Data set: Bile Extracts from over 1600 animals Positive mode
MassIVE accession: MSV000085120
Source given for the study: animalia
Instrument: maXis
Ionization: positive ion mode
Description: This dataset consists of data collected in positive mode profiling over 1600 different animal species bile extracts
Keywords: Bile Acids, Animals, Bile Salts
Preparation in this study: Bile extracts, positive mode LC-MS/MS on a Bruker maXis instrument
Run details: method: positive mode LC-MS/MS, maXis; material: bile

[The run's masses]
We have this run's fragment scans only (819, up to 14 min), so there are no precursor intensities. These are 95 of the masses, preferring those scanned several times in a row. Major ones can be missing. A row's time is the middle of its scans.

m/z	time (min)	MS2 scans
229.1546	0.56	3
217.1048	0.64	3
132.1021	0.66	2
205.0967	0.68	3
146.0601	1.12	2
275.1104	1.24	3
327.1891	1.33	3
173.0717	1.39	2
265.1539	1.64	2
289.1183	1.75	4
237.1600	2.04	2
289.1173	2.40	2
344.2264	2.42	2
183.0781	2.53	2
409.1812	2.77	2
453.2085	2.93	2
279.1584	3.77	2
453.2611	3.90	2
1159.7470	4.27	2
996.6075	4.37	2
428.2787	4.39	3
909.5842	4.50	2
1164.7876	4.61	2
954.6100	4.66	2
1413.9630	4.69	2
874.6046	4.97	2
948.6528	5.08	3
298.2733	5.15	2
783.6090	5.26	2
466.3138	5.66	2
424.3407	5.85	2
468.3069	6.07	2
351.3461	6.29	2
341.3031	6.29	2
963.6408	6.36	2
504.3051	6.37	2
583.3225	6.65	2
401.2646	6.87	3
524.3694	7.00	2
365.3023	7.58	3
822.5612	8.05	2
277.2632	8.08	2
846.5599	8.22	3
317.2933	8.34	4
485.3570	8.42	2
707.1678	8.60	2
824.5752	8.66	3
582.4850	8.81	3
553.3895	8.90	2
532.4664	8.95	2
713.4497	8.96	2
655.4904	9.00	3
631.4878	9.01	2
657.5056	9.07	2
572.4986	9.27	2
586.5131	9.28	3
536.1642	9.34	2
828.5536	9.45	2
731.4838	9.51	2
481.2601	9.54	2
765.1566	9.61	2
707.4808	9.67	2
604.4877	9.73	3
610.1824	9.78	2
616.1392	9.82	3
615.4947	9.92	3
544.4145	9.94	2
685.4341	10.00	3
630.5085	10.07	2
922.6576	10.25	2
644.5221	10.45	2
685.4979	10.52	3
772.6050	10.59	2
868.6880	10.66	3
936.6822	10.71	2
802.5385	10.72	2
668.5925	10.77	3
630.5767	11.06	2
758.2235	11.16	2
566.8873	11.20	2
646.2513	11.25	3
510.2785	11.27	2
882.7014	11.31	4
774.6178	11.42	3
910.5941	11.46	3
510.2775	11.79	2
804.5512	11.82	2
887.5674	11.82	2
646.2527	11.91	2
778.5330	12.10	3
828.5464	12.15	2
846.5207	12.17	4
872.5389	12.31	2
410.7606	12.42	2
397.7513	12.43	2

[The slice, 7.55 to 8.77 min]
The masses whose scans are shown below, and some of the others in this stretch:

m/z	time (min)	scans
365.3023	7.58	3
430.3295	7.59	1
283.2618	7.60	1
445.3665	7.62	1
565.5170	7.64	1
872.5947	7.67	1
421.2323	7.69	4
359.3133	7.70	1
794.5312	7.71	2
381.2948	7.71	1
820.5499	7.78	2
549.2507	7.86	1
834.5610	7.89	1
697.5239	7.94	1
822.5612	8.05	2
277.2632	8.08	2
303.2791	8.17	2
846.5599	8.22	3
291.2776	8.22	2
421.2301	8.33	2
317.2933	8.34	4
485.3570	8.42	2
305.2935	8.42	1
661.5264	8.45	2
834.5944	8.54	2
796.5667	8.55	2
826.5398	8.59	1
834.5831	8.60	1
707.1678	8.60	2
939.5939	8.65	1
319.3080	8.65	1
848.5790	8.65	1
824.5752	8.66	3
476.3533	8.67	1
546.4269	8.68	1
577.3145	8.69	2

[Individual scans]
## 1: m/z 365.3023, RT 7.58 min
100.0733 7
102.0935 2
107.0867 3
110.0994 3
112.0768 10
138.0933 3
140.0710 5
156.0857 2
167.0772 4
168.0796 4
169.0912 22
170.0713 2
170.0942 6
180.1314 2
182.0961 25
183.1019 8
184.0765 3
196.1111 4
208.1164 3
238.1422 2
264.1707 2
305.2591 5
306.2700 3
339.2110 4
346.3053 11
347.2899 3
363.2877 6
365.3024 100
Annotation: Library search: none. No formula scored well. Neutral losses: H2O to 347.2899. By mass alone: 112.0768 C6H10NO+, 107.0867 C8H11+.

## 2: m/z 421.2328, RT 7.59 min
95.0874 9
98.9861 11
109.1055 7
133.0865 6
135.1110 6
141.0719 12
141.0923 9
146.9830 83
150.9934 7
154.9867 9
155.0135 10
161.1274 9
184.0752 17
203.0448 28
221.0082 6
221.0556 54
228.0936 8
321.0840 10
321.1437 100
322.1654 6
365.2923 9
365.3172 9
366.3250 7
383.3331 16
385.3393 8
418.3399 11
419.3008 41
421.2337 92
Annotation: Tentatively Tri(butoxyethyl)phosphate, CCCCOCCOP(=O)(OCCOCCCC)OCCOCCCC (C18H39O7P, [M+Na]+). Estimated probability 0.56. Class: Organic phosphoric acids and derivatives.
Peak formulas, by exact mass:
  m/z 133.0865 C6H13O3+
  m/z 141.0923 C8H13O2+
  m/z 321.1437 C12H27NaO6P+
  m/z 421.2337 C18H39NaO7P+ precursor
Ranked candidates for C18H39O7P [M+Na]+:
  Tri(butoxyethyl)phosphate, CCCCOCCOP(=O)(OCCOCCCC)OCCOCCCC (0.61)
  not listed (0.39)

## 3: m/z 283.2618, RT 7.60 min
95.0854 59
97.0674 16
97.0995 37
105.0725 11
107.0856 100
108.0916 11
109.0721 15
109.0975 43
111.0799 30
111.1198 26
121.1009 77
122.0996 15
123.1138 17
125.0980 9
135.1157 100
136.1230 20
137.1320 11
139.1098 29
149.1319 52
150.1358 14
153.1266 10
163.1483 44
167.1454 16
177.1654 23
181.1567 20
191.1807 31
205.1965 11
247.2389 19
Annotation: C18H35O2+; most likely C18H34O2 as [M+H]+. No structure assigned. Estimated probability 0.84.
Peak formulas, by exact mass:
  m/z 95.0854 C7H11+
  m/z 97.0995 C7H13+
  m/z 107.0856 C8H11+
  m/z 111.0799 C7H11O+
  m/z 121.1009 C9H13+
  m/z 135.1157 C10H15+
  m/z 137.1320 C10H17+
  m/z 149.1319 C11H17+
  m/z 153.1266 C10H17O+
  m/z 181.1567 C12H21O+
  m/z 205.1965 C15H25+

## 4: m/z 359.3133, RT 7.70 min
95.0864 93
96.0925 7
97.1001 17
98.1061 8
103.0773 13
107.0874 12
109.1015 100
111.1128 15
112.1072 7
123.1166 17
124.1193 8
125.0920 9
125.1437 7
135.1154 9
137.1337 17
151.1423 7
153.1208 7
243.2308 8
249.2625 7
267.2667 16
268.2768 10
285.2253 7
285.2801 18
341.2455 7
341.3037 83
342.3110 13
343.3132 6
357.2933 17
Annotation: Likely the lipid MG 18:0 (C21H42O4, [M+H]+). Estimated probability 0.86.
Peak formulas, by exact mass:
  m/z 95.0864 C7H11+
  m/z 97.1001 C7H13+
  m/z 109.1015 C8H13+
  m/z 123.1166 C9H15+
  m/z 135.1154 C10H15+
  m/z 137.1337 C10H17+
  m/z 243.2308 C15H31O2+
  m/z 267.2667 C18H35O+ loss of C3H8O3
  m/z 285.2801 C18H37O2+ loss of C3H6O2
  m/z 341.3037 C21H41O3+ loss of H2O

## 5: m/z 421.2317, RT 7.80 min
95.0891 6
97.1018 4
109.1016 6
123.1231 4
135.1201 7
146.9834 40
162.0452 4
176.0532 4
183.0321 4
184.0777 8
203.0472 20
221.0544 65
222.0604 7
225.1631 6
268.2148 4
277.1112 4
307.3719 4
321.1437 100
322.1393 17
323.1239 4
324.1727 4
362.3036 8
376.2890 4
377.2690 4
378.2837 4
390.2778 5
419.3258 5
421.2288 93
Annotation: C18H39NaO7P+; most likely C18H39O7P as [M+Na]+. No structure assigned. Estimated probability 0.93. Class: Organic phosphoric acids and derivatives.
Peak formulas, by exact mass:
  m/z 109.1016 C8H13+
  m/z 146.9834 C4H4O4P+
  m/z 221.0544 C6H15NaO5P+
  m/z 321.1437 C12H27NaO6P+
  m/z 323.1239 C11H25NaO7P+ loss of C7H14
  m/z 421.2288 C18H39NaO7P+ precursor
Ranked candidates for C18H39O7P [M+Na]+:
  Tri(butoxyethyl)phosphate, CCCCOCCOP(=O)(OCCOCCCC)OCCOCCCC (0.16)
  not listed (0.84)

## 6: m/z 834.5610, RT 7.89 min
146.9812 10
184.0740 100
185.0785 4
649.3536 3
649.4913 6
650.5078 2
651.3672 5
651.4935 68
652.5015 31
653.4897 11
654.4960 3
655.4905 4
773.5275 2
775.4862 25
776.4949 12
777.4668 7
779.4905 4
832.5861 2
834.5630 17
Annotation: Best ion formula, uncertain: C47H81NO9P+. Estimated probability 0.59. Class: Glycerophospholipids.
Peak formulas, by exact mass:
  m/z 651.3672 C35H56O9P+
  m/z 775.4862 C44H72O9P+ loss of C3H9N
  m/z 834.5630 C47H81NO9P+ precursor

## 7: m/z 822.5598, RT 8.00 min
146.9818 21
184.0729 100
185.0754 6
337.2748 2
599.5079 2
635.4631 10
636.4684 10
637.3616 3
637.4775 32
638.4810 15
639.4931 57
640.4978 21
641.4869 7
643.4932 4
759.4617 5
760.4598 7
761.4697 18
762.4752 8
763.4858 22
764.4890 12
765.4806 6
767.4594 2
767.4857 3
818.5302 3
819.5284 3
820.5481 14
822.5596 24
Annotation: Tentatively the lipid PC 38:6;O (C46H80NO9P, [M+H]+). Estimated probability 0.53.
Peak formulas, by exact mass:
  m/z 184.0729 C5H15NO4P+
  m/z 635.4631 C34H68O8P+
  m/z 636.4684 C37H67NO5P+
  m/z 763.4858 C43H72O9P+ loss of C3H9N
  m/z 764.4890 C42H71NO9P+ loss of C4H10
  m/z 822.5596 C46H81NO9P+ precursor

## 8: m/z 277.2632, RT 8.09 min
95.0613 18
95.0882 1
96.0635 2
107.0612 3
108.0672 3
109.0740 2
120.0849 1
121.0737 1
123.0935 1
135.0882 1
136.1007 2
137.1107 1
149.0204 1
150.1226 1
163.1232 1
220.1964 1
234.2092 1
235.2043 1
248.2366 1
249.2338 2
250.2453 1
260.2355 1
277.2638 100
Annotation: Best ion formula, uncertain: C18H33N2+. A better scan would help confirm this. Estimated probability 0.75.
Peak formulas, by exact mass:
  m/z 95.0613 C5H7N2+
  m/z 107.0612 C6H7N2+
  m/z 248.2366 C17H30N+ loss of CH3N
  m/z 249.2338 C16H29N2+ loss of C2H4
  m/z 260.2355 C18H30N+ loss of NH3
  m/z 277.2638 C18H33N2+ precursor

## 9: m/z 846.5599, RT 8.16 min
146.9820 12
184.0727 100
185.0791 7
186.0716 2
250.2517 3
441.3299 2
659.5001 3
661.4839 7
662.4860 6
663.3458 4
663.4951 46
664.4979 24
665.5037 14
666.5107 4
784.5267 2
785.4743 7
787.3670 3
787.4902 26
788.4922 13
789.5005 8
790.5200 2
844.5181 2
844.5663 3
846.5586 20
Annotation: Best ion formula, uncertain: C46H82NNaO9P+. The call may need more than this one scan. Estimated probability 0.70.
Peak formulas, by exact mass:
  m/z 146.9820 C2H5NaO4P+
  m/z 787.4902 C43H73NaO9P+ loss of C3H9N
  m/z 789.5005 C43H75NaO9P+ loss of C3H7N
  m/z 846.5586 C46H82NNaO9P+ precursor

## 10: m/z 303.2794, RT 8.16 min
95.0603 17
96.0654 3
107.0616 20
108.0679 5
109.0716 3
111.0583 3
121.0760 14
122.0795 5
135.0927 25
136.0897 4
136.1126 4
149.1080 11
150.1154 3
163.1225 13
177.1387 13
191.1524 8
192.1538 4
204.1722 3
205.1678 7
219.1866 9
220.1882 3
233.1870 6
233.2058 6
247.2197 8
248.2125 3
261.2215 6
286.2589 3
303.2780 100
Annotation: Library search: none. Candidate ion formulas, none certain: C20H35N2+, score 0.41. By mass alone: 136.1126 C9H14N+, 95.0603 C5H7N2+.

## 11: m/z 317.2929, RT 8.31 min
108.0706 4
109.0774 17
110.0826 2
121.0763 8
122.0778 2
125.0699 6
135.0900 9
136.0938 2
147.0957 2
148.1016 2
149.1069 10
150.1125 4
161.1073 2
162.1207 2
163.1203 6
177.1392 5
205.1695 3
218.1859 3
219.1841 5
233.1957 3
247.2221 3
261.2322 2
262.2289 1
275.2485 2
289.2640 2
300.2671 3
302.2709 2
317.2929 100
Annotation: Best ion formula, uncertain: C21H37N2+.

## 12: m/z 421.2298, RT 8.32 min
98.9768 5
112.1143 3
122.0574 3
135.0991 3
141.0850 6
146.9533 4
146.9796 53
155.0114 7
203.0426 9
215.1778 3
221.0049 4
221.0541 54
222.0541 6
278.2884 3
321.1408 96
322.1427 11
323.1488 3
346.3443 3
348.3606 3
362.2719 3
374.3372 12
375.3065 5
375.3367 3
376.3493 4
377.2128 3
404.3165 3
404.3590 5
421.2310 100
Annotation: [M+Na]+ of C18H39O7P; a weak lead is Tri(butoxyethyl)phosphate, CCCCOCCOP(=O)(OCCOCCCC)OCCOCCCC or something close to it. Estimated probability 0.57. Class: Organic phosphoric acids and derivatives.
Peak formulas, by exact mass:
  m/z 203.0426 C6H13NaO4P+
  m/z 221.0541 C6H15NaO5P+
  m/z 321.1408 C12H27NaO6P+
  m/z 421.2310 C18H39NaO7P+ precursor

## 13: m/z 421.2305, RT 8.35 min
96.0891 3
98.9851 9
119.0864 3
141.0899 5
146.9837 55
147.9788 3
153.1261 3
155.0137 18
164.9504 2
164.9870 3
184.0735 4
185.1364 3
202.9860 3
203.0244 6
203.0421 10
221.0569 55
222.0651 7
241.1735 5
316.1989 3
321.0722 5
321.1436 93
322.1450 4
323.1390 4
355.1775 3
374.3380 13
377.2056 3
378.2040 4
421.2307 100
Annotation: Tentative: Tri(butoxyethyl)phosphate (C18H39O7P, [M+Na]+), CCCCOCCOP(=O)(OCCOCCCC)OCCOCCCC, or a close isomer. Belongs to Organic acids and derivatives > Organic phosphoric acids and derivatives.
Peak formulas, by exact mass:
  m/z 146.9837 C4H4O4P+
  m/z 203.0421 C6H13NaO4P+
  m/z 321.1436 C12H27NaO6P+
  m/z 421.2307 C18H39NaO7P+ precursor

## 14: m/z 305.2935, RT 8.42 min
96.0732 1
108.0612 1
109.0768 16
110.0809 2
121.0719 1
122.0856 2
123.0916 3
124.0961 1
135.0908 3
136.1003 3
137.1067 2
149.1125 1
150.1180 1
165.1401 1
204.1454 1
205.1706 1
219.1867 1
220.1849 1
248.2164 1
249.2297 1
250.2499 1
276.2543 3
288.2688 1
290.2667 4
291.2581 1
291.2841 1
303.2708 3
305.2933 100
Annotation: Best ion formula, uncertain: C20H37N2+. Estimated probability 0.69.
Peak formulas, by exact mass:
  m/z 109.0768 C6H9N2+
  m/z 123.0916 C7H11N2+
  m/z 135.0908 C8H11N2+
  m/z 137.1067 C8H13N2+
  m/z 205.1706 C13H21N2+
  m/z 219.1867 C14H23N2+ loss of C6H14
  m/z 249.2297 C16H29N2+ loss of C4H8
  m/z 250.2499 C17H32N+ loss of C3H5N
  m/z 288.2688 C20H34N+ loss of NH3
  m/z 305.2933 C20H37N2+ precursor
Ranked candidates for C20H36N2 [M+H]+:
  77PPD, CC(C)CCC(C)Nc1ccc(NC(C)CCC(C)C)cc1 (0.06)
  4-(1-tert-butylcyclopropyl)-1-(7,7-dimethyloctyl)pyrazole, CC(C)(C)CCCCCCn1cc(C2(C(C)(C)C)CC2)cn1 (0.05)
  not listed (0.89)

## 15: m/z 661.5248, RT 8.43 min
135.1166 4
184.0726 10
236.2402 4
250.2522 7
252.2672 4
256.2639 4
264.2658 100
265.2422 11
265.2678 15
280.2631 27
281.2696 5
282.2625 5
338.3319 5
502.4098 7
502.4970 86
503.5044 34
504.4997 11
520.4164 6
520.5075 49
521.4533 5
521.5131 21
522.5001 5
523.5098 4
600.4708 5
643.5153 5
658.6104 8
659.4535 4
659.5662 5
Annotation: Composition C36H74N2O6P+; not identified further. Estimated probability 0.99. Class: Organic phosphoric acids and derivatives.
Peak formulas, by exact mass:
  m/z 135.1166 C10H15+
  m/z 184.0726 C5H15NO4P+
  m/z 250.2522 C17H32N+
  m/z 252.2672 C17H34N+
  m/z 256.2639 C16H34NO+
  m/z 264.2658 C18H34N+
  m/z 280.2631 C18H34NO+
  m/z 502.4970 C34H64NO+
  m/z 520.4164 C28H59NO5P+
  m/z 520.5075 C34H66NO2+
  m/z 600.4708 C34H67NO5P+ loss of C2H7NO
  m/z 643.5153 C36H72N2O5P+ loss of H2O

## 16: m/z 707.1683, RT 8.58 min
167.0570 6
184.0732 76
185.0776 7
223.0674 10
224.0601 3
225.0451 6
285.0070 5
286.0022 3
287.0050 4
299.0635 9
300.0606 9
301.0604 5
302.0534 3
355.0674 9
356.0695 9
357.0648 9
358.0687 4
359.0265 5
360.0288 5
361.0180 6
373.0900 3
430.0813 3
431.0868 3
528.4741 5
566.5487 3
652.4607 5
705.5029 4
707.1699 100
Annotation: Reads as siloxane background ion. A better scan would help confirm this. Estimated probability 0.93.

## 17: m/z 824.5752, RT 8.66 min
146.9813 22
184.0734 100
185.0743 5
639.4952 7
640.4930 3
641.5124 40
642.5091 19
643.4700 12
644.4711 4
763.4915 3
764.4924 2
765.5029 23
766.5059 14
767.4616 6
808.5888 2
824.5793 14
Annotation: Best ion formula, uncertain: C46H83NO9P+. A better scan would help confirm this. Estimated probability 0.58.
Peak formulas, by exact mass:
  m/z 184.0734 C5H15NO4P+
  m/z 765.5029 C43H74O9P+ loss of C3H9N
  m/z 766.5059 C42H73NO9P+ loss of C4H10
  m/z 824.5793 C46H83NO9P+ precursor

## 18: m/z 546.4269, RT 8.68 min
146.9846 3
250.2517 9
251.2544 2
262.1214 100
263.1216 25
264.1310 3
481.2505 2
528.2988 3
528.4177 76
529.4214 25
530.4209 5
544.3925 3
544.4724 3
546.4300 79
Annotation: Best ion formula, uncertain: C32H61KNO3+. This ion alone may not settle the call.

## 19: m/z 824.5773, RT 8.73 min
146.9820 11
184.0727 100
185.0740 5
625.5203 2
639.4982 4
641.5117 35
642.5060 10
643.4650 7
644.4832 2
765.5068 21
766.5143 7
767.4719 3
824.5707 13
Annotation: Likely the lipid PC 38:5;O (C46H82NO9P, [M+H]+). Estimated probability 0.75.
Peak formulas, by exact mass:
  m/z 184.0727 C5H15NO4P+
  m/z 765.5068 C43H74O9P+ loss of C3H9N
  m/z 824.5707 C46H83NO9P+ precursor

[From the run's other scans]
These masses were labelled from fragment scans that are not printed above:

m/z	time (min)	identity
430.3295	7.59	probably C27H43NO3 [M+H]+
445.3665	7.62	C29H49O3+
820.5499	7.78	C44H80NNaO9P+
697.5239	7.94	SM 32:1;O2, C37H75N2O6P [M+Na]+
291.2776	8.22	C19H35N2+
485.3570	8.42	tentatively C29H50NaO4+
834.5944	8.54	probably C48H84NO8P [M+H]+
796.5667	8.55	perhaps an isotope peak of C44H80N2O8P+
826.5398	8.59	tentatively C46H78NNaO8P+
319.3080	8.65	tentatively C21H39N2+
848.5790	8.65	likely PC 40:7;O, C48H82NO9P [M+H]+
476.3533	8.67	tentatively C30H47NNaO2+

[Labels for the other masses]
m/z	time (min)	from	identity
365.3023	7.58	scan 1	unlabelled
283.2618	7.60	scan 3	probably C18H34O2 [M+H]+
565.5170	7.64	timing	probably [2M+H]+ of the molecule that gives 283.2618 (C18H34O2)
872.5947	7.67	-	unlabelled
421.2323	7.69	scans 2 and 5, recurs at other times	tentatively Tri(butoxyethyl)phosphate, C18H39O7P [M+Na]+, usually a lab contaminant (perhaps background, or a peak's tail)
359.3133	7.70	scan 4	likely MG 18:0, C21H42O4 [M+H]+
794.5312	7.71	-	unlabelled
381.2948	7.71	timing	probably [M+Na]+ of the molecule that gives 359.3133 (likely MG 18:0)
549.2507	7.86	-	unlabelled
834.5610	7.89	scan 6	tentatively C47H81NO9P+
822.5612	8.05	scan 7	tentatively PC 38:6;O, C46H80NO9P [M+H]+
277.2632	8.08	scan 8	tentatively C18H33N2+
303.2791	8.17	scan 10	unlabelled
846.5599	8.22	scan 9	tentatively C46H82NNaO9P+
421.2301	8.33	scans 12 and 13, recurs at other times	tentatively Tri(butoxyethyl)phosphate or an isomer, C18H39O7P [M+Na]+, usually a lab contaminant (perhaps background, or a peak's tail)
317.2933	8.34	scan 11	tentatively C21H37N2+
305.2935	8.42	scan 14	tentatively C20H37N2+
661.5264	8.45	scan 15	C36H74N2O6P+
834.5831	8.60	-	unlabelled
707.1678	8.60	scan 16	probably a siloxane background ion
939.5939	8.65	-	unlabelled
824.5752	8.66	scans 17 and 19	likely PC 38:5;O, C46H82NO9P [M+H]+
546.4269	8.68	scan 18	tentatively C32H61KNO3+
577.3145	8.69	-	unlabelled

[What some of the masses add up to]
- At 7.60 min, 2 masses probably come from one molecule, C18H34O2: 283.2618 [M+H]+ and 565.5170 [2M+H]+.
- At 7.70 min, 2 masses probably come from one molecule, likely MG 18:0 (C21H42O4): 359.3133 [M+H]+ and 381.2948 [M+Na]+.